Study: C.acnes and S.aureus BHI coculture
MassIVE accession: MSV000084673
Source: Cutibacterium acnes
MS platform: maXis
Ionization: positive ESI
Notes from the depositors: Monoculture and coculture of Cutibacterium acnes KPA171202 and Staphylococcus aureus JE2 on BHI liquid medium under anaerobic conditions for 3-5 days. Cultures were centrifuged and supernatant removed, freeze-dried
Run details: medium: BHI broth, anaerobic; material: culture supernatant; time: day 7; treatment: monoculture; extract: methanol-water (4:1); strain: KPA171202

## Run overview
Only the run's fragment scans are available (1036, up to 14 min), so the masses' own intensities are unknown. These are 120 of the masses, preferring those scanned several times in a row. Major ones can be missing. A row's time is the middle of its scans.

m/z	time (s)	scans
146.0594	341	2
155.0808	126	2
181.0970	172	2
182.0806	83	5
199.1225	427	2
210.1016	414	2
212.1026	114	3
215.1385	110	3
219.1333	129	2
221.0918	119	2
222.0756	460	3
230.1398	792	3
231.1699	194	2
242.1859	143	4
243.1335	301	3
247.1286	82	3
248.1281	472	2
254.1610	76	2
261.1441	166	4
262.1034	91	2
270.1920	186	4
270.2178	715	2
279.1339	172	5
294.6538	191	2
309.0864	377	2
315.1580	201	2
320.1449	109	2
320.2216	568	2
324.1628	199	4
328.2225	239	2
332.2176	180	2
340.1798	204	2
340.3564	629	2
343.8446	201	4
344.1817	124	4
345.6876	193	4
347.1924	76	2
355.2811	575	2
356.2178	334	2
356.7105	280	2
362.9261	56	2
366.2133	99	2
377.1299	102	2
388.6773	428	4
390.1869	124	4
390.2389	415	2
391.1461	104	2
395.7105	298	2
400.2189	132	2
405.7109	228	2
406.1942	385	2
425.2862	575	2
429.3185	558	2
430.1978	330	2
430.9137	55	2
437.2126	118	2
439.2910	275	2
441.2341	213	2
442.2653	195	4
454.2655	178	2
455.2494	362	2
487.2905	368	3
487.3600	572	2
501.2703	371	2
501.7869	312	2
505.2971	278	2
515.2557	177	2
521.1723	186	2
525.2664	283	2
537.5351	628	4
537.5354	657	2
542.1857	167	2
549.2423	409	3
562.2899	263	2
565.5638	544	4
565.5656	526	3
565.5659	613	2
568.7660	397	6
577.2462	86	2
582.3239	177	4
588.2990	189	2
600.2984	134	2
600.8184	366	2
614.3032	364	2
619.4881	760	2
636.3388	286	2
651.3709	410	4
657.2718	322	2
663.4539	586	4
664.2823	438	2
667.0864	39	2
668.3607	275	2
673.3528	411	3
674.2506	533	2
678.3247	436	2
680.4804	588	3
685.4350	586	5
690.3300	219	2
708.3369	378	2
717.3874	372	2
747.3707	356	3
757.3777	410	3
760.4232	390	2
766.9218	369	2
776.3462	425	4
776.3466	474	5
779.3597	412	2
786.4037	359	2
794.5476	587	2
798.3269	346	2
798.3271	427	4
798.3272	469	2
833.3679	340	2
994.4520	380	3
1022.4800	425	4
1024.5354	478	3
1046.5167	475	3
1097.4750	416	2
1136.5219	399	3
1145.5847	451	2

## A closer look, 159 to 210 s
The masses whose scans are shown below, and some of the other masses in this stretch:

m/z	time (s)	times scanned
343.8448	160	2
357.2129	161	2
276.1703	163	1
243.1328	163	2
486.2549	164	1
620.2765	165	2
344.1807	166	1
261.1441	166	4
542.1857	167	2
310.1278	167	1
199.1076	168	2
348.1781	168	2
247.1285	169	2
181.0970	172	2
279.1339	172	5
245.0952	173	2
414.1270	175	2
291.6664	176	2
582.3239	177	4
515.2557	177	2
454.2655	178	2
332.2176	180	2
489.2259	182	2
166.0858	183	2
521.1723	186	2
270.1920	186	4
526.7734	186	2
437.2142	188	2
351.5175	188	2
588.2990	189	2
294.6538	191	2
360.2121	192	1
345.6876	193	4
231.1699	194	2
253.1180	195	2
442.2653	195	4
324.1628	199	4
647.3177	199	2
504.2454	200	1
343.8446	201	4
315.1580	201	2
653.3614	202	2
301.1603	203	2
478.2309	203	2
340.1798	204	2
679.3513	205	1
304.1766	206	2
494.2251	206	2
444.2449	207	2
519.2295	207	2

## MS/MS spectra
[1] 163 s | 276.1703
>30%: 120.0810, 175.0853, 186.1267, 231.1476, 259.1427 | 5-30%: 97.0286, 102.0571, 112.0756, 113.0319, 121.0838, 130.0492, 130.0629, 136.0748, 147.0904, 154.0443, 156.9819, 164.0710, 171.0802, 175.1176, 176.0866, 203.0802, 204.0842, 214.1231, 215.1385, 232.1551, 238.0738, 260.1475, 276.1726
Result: Ion formula C15H22N3O2+; adduct and structure open. Class: Carboxylic acids and derivatives.
Possible structures for C15H21N3O2 [M+H]+ (probability):
  3-(4-aminobutyl)-6-benzylpiperazine-2,5-dione, NCCCCC1NC(=O)C(Cc2ccccc2)NC1=O 0.17
  CC(C)(N)CC1NC(=O)C(Cc2ccccc2)NC1=O (in silico) 0.03
  not listed 0.80
Assigned peaks:
  276.1726 C15H22N3O2+ (precursor)
  259.1427 C15H19N2O2+ (loss of NH3)
  232.1551 C14H20N2O+•
  231.1476 C14H19N2O+ (loss of CH3NO)
  203.0802 C11H11N2O2+ (loss of C4H11N)
  186.1267 C13H16N+ (loss of C2H6N2O2)
  175.0853 C10H11N2O+
  171.0802 C12H11O+
  147.0904 C9H11N2+
  136.0748 C8H10NO+
  120.0810 C8H10N+
  112.0756 C6H10NO+
  97.0286 C5H5O2+

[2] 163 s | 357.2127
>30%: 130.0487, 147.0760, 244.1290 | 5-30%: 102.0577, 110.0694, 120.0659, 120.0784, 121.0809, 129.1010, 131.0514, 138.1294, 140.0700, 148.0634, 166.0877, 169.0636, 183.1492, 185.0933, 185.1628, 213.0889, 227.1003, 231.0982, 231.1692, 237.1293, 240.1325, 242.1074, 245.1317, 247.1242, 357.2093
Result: C16H29N4O5+; most likely C16H28N4O5 as [M+H]+. No structure assigned.
Possible structures for C16H28N4O5 [M+H]+ (probability):
  Ile-Pro-Gln, CCC(C)C(N)C(=O)N1CCCC1C(=O)NC(CCC(N)=O)C(=O)O 0.21
  Leu-Pro-Gln, CC(C)CC(N)C(=O)N1CCCC1C(=O)NC(CCC(N)=O)C(=O)O 0.11
  not listed 0.68
Assigned peaks:
  357.2093 C16H29N4O5+ (precursor)
  244.1290 C10H18N3O4+
  240.1325 C11H18N3O3+
  231.1692 C11H23N2O3+
  183.1492 C10H19N2O+
  169.0636 C12H9O+
  147.0760 C5H11N2O3+
  140.0700 C7H10NO2+
  130.0487 C5H8NO3+
  129.1010 C6H13N2O+
  120.0659 C4H10NO3+

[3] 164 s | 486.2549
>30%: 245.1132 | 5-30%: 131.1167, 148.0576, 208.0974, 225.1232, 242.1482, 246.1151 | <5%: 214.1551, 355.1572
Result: C21H36N5O8+; most likely C21H35N5O8 as [M+H]+. No structure assigned.
Possible structures for C21H35N5O8 [M+H]+ (probability):
  CC(C)CC(N)C(=O)NC(CCC(N)=O)C(=O)N1CCCC1C(=O)NC(CCC(=O)O)C(=O)O (in silico) 0.10
  CCC(C)C(N)C(=O)NC(CCC(N)=O)C(=O)N1CCCC1C(=O)NC(CCC(=O)O)C(=O)O (in silico) 0.07
  not listed 0.83
Assigned peaks:
  245.1132 C10H17N2O5+
  242.1482 C11H20N3O3+
  225.1232 C11H17N2O3+
  131.1167 C6H15N2O+

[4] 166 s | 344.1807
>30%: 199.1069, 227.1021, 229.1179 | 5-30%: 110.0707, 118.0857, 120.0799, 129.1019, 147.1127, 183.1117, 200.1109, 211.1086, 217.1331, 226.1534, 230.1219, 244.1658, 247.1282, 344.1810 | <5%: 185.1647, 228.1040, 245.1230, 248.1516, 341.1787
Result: C15H26N3O6+; most likely C15H25N3O6 as [M+H]+. No structure assigned. Class: Carboxylic acids and derivatives.
Assigned peaks:
  344.1810 C15H26N3O6+ (precursor)
  247.1282 C10H19N2O5+ (loss of C5H7NO)
  229.1179 C10H17N2O4+
  227.1021 C10H15N2O4+
  226.1534 C11H20N3O2+
  217.1331 C13H17N2O+
  199.1069 C9H15N2O3+
  185.1647 C10H21N2O+
  183.1117 C9H15N2O2+
  147.1127 C6H15N2O2+
  129.1019 C6H13N2O+
  120.0799 C8H10N+
  118.0857 C5H12NO2+
  110.0707 C5H8N3+

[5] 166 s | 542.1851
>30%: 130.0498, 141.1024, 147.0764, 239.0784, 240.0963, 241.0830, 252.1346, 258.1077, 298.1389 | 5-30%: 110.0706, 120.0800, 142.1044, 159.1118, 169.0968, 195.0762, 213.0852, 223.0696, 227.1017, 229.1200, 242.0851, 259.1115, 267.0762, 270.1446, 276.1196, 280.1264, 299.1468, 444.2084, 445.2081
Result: C18H33N5O12P+; most likely C18H32N5O12P as [M+H]+. No structure assigned. Class: Polypeptides.
Assigned peaks:
  444.2084 C18H30N5O8+ (loss of H3PO4)
  258.1077 C10H16N3O5+
  252.1346 C10H23NO4P+
  240.0963 C10H14N3O4+
  239.0784 C7H16N2O5P+
  227.1017 C10H15N2O4+
  223.0696 C10H11N2O4+
  213.0852 C9H13N2O4+
  169.0968 C8H13N2O2+
  159.1118 C7H15N2O2+
  147.0764 C5H11N2O3+
  141.1024 C7H13N2O+
  130.0498 C5H8NO3+
  120.0800 C8H10N+
  110.0706 C5H8N3+

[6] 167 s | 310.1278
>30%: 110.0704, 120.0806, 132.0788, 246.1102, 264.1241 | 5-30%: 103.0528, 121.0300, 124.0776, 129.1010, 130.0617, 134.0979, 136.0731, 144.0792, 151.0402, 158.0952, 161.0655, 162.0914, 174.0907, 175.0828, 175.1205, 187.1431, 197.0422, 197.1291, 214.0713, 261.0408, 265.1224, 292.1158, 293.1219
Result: Ion formula C15H20NO6+; adduct and structure open. Class: Carboxylic acids and derivatives.
Assigned peaks:
  292.1158 C15H18NO5+ (loss of H2O)
  246.1102 C14H16NO3+ (loss of CH2O2 + H2O)
  174.0907 C11H12NO+
  162.0914 C10H12NO+
  158.0952 C11H12N+
  144.0792 C10H10N+
  120.0806 C8H10N+
  103.0528 C8H7+

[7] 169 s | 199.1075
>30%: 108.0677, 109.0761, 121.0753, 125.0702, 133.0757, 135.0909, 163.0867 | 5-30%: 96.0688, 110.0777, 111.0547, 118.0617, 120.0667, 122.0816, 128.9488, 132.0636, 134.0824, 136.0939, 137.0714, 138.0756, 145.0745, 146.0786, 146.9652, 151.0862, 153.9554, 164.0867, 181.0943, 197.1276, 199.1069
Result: C9H15N2O3+; most likely C9H14N2O3 as [M+H]+. No structure assigned. Class: Diazines.
Possible structures for C9H14N2O3 [M+H]+ (probability):
  2-Methyl-3-(2',3',4'-trihydroxybutyl)pyrazine, Cc1nccnc1CC(O)C(O)CO 0.19
  4-(6-methylpyrazin-2-yl)butane-1,2,3-triol, Cc1cncc(CC(O)C(O)CO)n1 0.17
  not listed 0.64
Assigned peaks:
  199.1069 C9H15N2O3+ (precursor)
  163.0867 C9H11N2O+ (loss of 2 H2O)
  151.0862 C8H11N2O+ (loss of CH4O2)
  145.0745 C9H9N2+ (loss of 3 H2O)
  135.0909 C8H11N2+ (loss of CH2O2 + H2O)
  134.0824 C8H10N2+•
  133.0757 C8H9N2+
  125.0702 C6H9N2O+ (loss of C3H6O2)
  121.0753 C7H9N2+ (loss of C2H6O3)
  120.0667 C7H8N2+•
  111.0547 C5H7N2O+ (loss of C4H8O2)
  109.0761 C6H9N2+ (loss of C3H6O3)
  108.0677 C6H8N2+•

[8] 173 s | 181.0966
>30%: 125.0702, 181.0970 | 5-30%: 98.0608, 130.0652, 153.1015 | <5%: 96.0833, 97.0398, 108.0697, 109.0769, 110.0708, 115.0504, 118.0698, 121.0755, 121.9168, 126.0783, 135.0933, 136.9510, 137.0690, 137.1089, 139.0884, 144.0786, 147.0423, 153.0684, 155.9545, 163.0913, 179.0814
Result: Ion formula C9H13N2O2+; adduct and structure open.
Assigned peaks:
  181.0970 C9H13N2O2+ (precursor)
  153.1015 C8H13N2O+ (loss of CO)
  125.0702 C6H9N2O+ (loss of C3H4O)
  121.0755 C7H9N2+ (loss of C2H4O2)
  115.0504 C4H7N2O2+ (loss of C5H6)
  97.0398 C4H5N2O+ (loss of C5H8O)

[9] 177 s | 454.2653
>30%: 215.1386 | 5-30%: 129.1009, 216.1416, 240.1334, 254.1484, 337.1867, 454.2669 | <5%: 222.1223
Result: C21H36N5O6+; most likely C21H35N5O6 as [M+H]+. No structure assigned. Class: Polypeptides.
Possible structures for C21H35N5O6 [M+H]+ (probability):
  CC(C)C(NC(=O)C1CCCN1C(=O)C(CCCCN)NC(=O)C1CCC(=O)N1)C(=O)O (in silico) 0.22
  not listed 0.78
Assigned peaks:
  454.2669 C21H36N5O6+ (precursor)
  254.1484 C12H20N3O3+
  240.1334 C11H18N3O3+
  222.1223 C11H16N3O2+
  215.1386 C10H19N2O3+
  129.1009 C6H13N2O+

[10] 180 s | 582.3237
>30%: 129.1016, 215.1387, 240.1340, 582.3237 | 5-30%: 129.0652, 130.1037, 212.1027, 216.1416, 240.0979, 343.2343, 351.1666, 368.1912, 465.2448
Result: C26H44N7O8+; most likely C26H43N7O8 as [M+H]+. No structure assigned. Class: Polypeptides.
Possible structures for C26H43N7O8 [M+H]+ (probability):
  CC(C)C(NC(=O)C1CCCN1C(=O)C(CCCCN)NC(=O)C(CCC(N)=O)NC(=O)C1CCC(=O)N1)C(=O)O (in silico) 0.17
  not listed 0.83
Assigned peaks:
  582.3237 C26H44N7O8+ (precursor)
  368.1912 C16H26N5O5+
  351.1666 C18H25NO6+•
  240.1340 C11H18N3O3+
  240.0979 C11H10N7+
  215.1387 C10H19N2O3+
  212.1027 C9H14N3O3+
  129.1016 C6H13N2O+
  129.0652 C5H9N2O2+

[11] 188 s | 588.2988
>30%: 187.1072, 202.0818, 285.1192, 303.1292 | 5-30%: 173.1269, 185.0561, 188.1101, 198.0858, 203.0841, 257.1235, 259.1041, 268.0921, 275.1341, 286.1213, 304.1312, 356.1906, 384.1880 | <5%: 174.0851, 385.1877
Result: C24H42N7O10+; most likely C24H41N7O10 as [M+H]+. No structure assigned. Class: Carboxylic acids and derivatives.
Assigned peaks:
  384.1880 C18H28N2O7+•
  303.1292 C11H19N4O6+
  275.1341 C10H19N4O5+
  257.1235 C10H17N4O4+
  198.0858 C8H12N3O3+
  187.1072 C8H15N2O3+
  185.0561 C8H5N6+
  173.1269 C8H17N2O2+

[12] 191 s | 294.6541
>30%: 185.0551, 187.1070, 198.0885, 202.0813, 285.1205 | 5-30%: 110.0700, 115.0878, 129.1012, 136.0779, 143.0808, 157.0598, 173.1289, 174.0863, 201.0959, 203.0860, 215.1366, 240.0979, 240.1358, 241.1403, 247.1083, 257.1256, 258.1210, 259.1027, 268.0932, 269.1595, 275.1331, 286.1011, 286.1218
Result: No confident match or formula.

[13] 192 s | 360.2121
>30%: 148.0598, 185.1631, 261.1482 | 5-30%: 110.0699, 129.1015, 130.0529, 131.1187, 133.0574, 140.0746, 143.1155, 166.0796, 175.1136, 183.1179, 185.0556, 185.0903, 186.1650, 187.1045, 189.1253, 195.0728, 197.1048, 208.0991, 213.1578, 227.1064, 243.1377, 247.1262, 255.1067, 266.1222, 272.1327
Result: Ion formula C16H30N3O6+; adduct and structure open.
Assigned peaks:
  227.1064 C15H15O2+
  213.1578 C11H21N2O2+
  185.1631 C10H21N2O+
  185.0903 C8H13N2O3+
  185.0556 C7H9N2O4+
  148.0598 C5H10NO4+
  130.0529 C8H6N2+•
  129.1015 C6H13N2O+
  110.0699 C5H8N3+

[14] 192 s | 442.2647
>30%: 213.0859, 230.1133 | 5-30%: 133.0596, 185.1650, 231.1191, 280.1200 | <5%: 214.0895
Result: C20H36N5O6+; most likely C20H35N5O6 as [M+H]+. No structure assigned.
Possible structures for C20H35N5O6 [M+H]+ (probability):
  CCC(C)C(N)C(=O)NC(C(=O)N1CCCC1C(=O)NC(CC(N)=O)C(=O)O)C(C)C (in silico) 0.10
  CC(C)CC(N)C(=O)NC(C(=O)N1CCCC1C(=O)NC(CC(N)=O)C(=O)O)C(C)C (in silico) 0.07
  not listed 0.83
Assigned peaks:
  230.1133 C9H16N3O4+
  213.0859 C9H13N2O4+
  133.0596 C4H9N2O3+

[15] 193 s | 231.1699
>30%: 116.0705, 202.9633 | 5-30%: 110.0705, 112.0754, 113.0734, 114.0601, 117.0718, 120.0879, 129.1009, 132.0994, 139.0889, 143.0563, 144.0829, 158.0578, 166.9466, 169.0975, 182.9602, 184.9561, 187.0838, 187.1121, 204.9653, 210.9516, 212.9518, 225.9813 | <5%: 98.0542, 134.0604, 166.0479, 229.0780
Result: C11H23N2O3+; most likely C11H22N2O3 as [M+H]+. No structure assigned. Some main peaks are unassigned, so the spectrum may be mixed.

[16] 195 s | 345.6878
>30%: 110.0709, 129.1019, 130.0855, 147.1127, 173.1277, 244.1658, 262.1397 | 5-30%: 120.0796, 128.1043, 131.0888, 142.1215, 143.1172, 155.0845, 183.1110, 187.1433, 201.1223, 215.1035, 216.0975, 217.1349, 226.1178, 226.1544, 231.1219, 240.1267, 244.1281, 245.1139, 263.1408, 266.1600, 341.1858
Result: Small ions: 143.1172 C7H15N2O+, 130.0855 C6H12NO2+, 129.1019 C6H13N2O+, 120.0796 C8H10N+, 110.0709 C5H8N3+.

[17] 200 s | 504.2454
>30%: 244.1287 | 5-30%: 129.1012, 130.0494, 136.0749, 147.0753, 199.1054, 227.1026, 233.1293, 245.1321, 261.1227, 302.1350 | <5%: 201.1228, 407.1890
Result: C24H34N5O7+; most likely C24H33N5O7 as [M+H]+. No structure assigned. Class: Polypeptides.
Possible structures for C24H33N5O7 [M+H]+ (probability):
  NC(=O)CCC(NC(=O)C1CCCN1C(=O)C(Cc1ccc(O)cc1)NC(=O)C1CCCN1)C(=O)O (in silico) 0.23
  not listed 0.77
Assigned peaks:
  407.1890 C19H27N4O6+ (loss of C5H7NO)
  261.1227 C14H17N2O3+
  244.1287 C10H18N3O4+
  227.1026 C10H15N2O4+
  201.1228 C9H17N2O3+
  147.0753 C5H11N2O3+
  136.0749 C8H10NO+
  130.0494 C5H8NO3+
  129.1012 C6H13N2O+

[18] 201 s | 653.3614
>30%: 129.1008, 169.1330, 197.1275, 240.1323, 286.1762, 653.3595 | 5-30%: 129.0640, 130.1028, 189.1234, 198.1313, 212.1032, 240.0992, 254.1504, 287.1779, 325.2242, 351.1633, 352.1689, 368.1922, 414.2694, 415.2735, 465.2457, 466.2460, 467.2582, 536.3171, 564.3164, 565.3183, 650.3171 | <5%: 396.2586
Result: C29H49N8O9+; most likely C29H48N8O9 as [M+H]+. No structure assigned. Class: Polypeptides.
Possible structures for C29H48N8O9 [M+H]+ (probability):
  CC(NC(=O)C(NC(=O)C1CCCN1C(=O)C(CCCCN)NC(=O)C(CCC(N)=O)NC(=O)C1CCC(=O)N1)C(C)C)C(=O)O (in silico) 0.14
  not listed 0.86
Assigned peaks:
  653.3595 C29H49N8O9+ (precursor)
  564.3164 C29H40N8O4+•
  536.3171 C25H42N7O6+
  467.2582 C21H35N6O6+
  368.1922 C16H26N5O5+
  286.1762 C14H20N7+
  240.1323 C11H18N3O3+
  212.1032 C11H16O4+•
  197.1275 C10H17N2O2+
  189.1234 C8H17N2O3+
  169.1330 C9H17N2O+
  129.1008 C6H13N2O+

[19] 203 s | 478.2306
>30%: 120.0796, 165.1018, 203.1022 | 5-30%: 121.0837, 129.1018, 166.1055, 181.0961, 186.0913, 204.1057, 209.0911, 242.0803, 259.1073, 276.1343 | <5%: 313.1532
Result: C22H32N5O7+; most likely C22H31N5O7 as [M+H]+. No structure assigned.
Possible structures for C22H31N5O7 [M+H]+ (probability):
  NC(=O)CCC(NC(=O)C(N)Cc1ccccc1)C(=O)N1CCCC1C(=O)NC(CO)C(=O)O (in silico) 0.22
  not listed 0.78
Assigned peaks:
  313.1532 C18H21N2O3+
  276.1343 C16H20O4+•
  259.1073 C14H15N2O3+
  242.0803 C14H12NO3+
  209.0911 C10H13N2O3+
  203.1022 C8H15N2O4+
  186.0913 C12H12NO+
  181.0961 C9H13N2O2+
  165.1018 C9H13N2O+
  129.1018 C6H13N2O+
  120.0796 C8H10N+

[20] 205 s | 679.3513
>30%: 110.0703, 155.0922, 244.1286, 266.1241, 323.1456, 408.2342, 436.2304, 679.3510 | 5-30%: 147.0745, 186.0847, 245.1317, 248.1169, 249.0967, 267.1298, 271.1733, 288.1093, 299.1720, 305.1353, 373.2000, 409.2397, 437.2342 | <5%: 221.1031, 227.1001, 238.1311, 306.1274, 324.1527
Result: C29H47N10O9+; most likely C29H46N10O9 as [M+H]+. No structure assigned. Class: Polypeptides.
Possible structures for C29H46N10O9 [M+H]+ (probability):
  CC(C)CC(NC(=O)CNC(=O)C(CCC(N)=O)NC(=O)C(N)Cc1cnc[nH]1)C(=O)N1CCCC1C(=O)NC(CCC(N)=O)C(=O)O 0.46
  CCC(C)C(NC(=O)CNC(=O)C(CCC(N)=O)NC(=O)C(N)Cc1cnc[nH]1)C(=O)N1CCCC1C(=O)NC(CCC(N)=O)C(=O)O (in silico) 0.05
  not listed 0.49
Assigned peaks:
  679.3510 C29H47N10O9+ (precursor)
  408.2342 C18H30N7O4+
  299.1720 C14H19N8+
  266.1241 C11H16N5O3+
  248.1169 C16H14N3+
  221.1031 C10H13N4O2+
  155.0922 C6H11N4O+
  110.0703 C5H8N3+

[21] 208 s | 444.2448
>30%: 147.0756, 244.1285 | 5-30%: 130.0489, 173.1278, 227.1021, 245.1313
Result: C19H34N5O7+; most likely C19H33N5O7 as [M+H]+. No structure assigned.
Possible structures for C19H33N5O7 [M+H]+ (probability):
  CCC(C)C(NC(=O)C(N)CO)C(=O)N1CCCC1C(=O)NC(CCC(N)=O)C(=O)O (in silico) 0.13
  CC(C)CC(NC(=O)C(N)CO)C(=O)N1CCCC1C(=O)NC(CCC(N)=O)C(=O)O (in silico) 0.06
  not listed 0.81
Assigned peaks:
  244.1285 C10H18N3O4+
  227.1021 C10H15N2O4+
  173.1278 C8H17N2O2+
  147.0756 C5H11N2O3+
  130.0489 C5H8NO3+

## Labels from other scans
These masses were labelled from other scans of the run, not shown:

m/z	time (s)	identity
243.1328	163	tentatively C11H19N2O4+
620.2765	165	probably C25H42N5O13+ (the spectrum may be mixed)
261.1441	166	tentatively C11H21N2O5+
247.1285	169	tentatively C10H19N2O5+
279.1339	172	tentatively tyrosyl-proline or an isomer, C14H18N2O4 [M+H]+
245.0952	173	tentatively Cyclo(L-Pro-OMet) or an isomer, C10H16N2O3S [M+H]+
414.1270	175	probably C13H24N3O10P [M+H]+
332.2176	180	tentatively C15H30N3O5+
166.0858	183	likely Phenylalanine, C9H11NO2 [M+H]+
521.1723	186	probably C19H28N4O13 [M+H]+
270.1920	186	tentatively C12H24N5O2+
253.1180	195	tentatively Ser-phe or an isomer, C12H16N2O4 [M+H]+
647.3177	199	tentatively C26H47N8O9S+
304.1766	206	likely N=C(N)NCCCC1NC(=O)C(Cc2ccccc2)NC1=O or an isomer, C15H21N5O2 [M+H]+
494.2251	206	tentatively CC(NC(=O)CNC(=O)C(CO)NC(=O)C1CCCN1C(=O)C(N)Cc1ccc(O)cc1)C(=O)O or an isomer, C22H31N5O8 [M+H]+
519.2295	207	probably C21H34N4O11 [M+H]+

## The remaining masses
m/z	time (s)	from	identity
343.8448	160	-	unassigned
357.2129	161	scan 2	probably C16H28N4O5 [M+H]+
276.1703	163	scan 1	C15H22N3O2+
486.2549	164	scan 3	probably C21H35N5O8 [M+H]+
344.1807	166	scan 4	probably C15H25N3O6 [M+H]+
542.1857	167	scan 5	probably C18H32N5O12P [M+H]+
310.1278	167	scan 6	C15H20NO6+
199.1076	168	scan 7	probably C9H14N2O3 [M+H]+
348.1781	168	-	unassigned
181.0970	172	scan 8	C9H13N2O2+
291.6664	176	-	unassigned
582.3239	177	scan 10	probably C26H43N7O8 [M+H]+
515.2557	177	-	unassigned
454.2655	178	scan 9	probably C21H35N5O6 [M+H]+
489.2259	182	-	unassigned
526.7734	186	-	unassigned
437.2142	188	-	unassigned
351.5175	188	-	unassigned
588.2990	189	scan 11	probably C24H41N7O10 [M+H]+
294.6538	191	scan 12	unassigned
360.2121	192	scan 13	C16H30N3O6+
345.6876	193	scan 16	unassigned
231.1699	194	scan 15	probably C11H22N2O3 [M+H]+ (the spectrum may be mixed)
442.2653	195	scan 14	probably C20H35N5O6 [M+H]+
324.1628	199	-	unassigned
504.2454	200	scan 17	probably C24H33N5O7 [M+H]+
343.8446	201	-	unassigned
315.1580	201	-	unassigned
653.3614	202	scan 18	probably C29H48N8O9 [M+H]+
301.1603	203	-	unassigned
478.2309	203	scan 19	probably C22H31N5O7 [M+H]+
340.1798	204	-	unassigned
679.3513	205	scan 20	probably C29H46N10O9 [M+H]+
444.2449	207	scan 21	probably C19H33N5O7 [M+H]+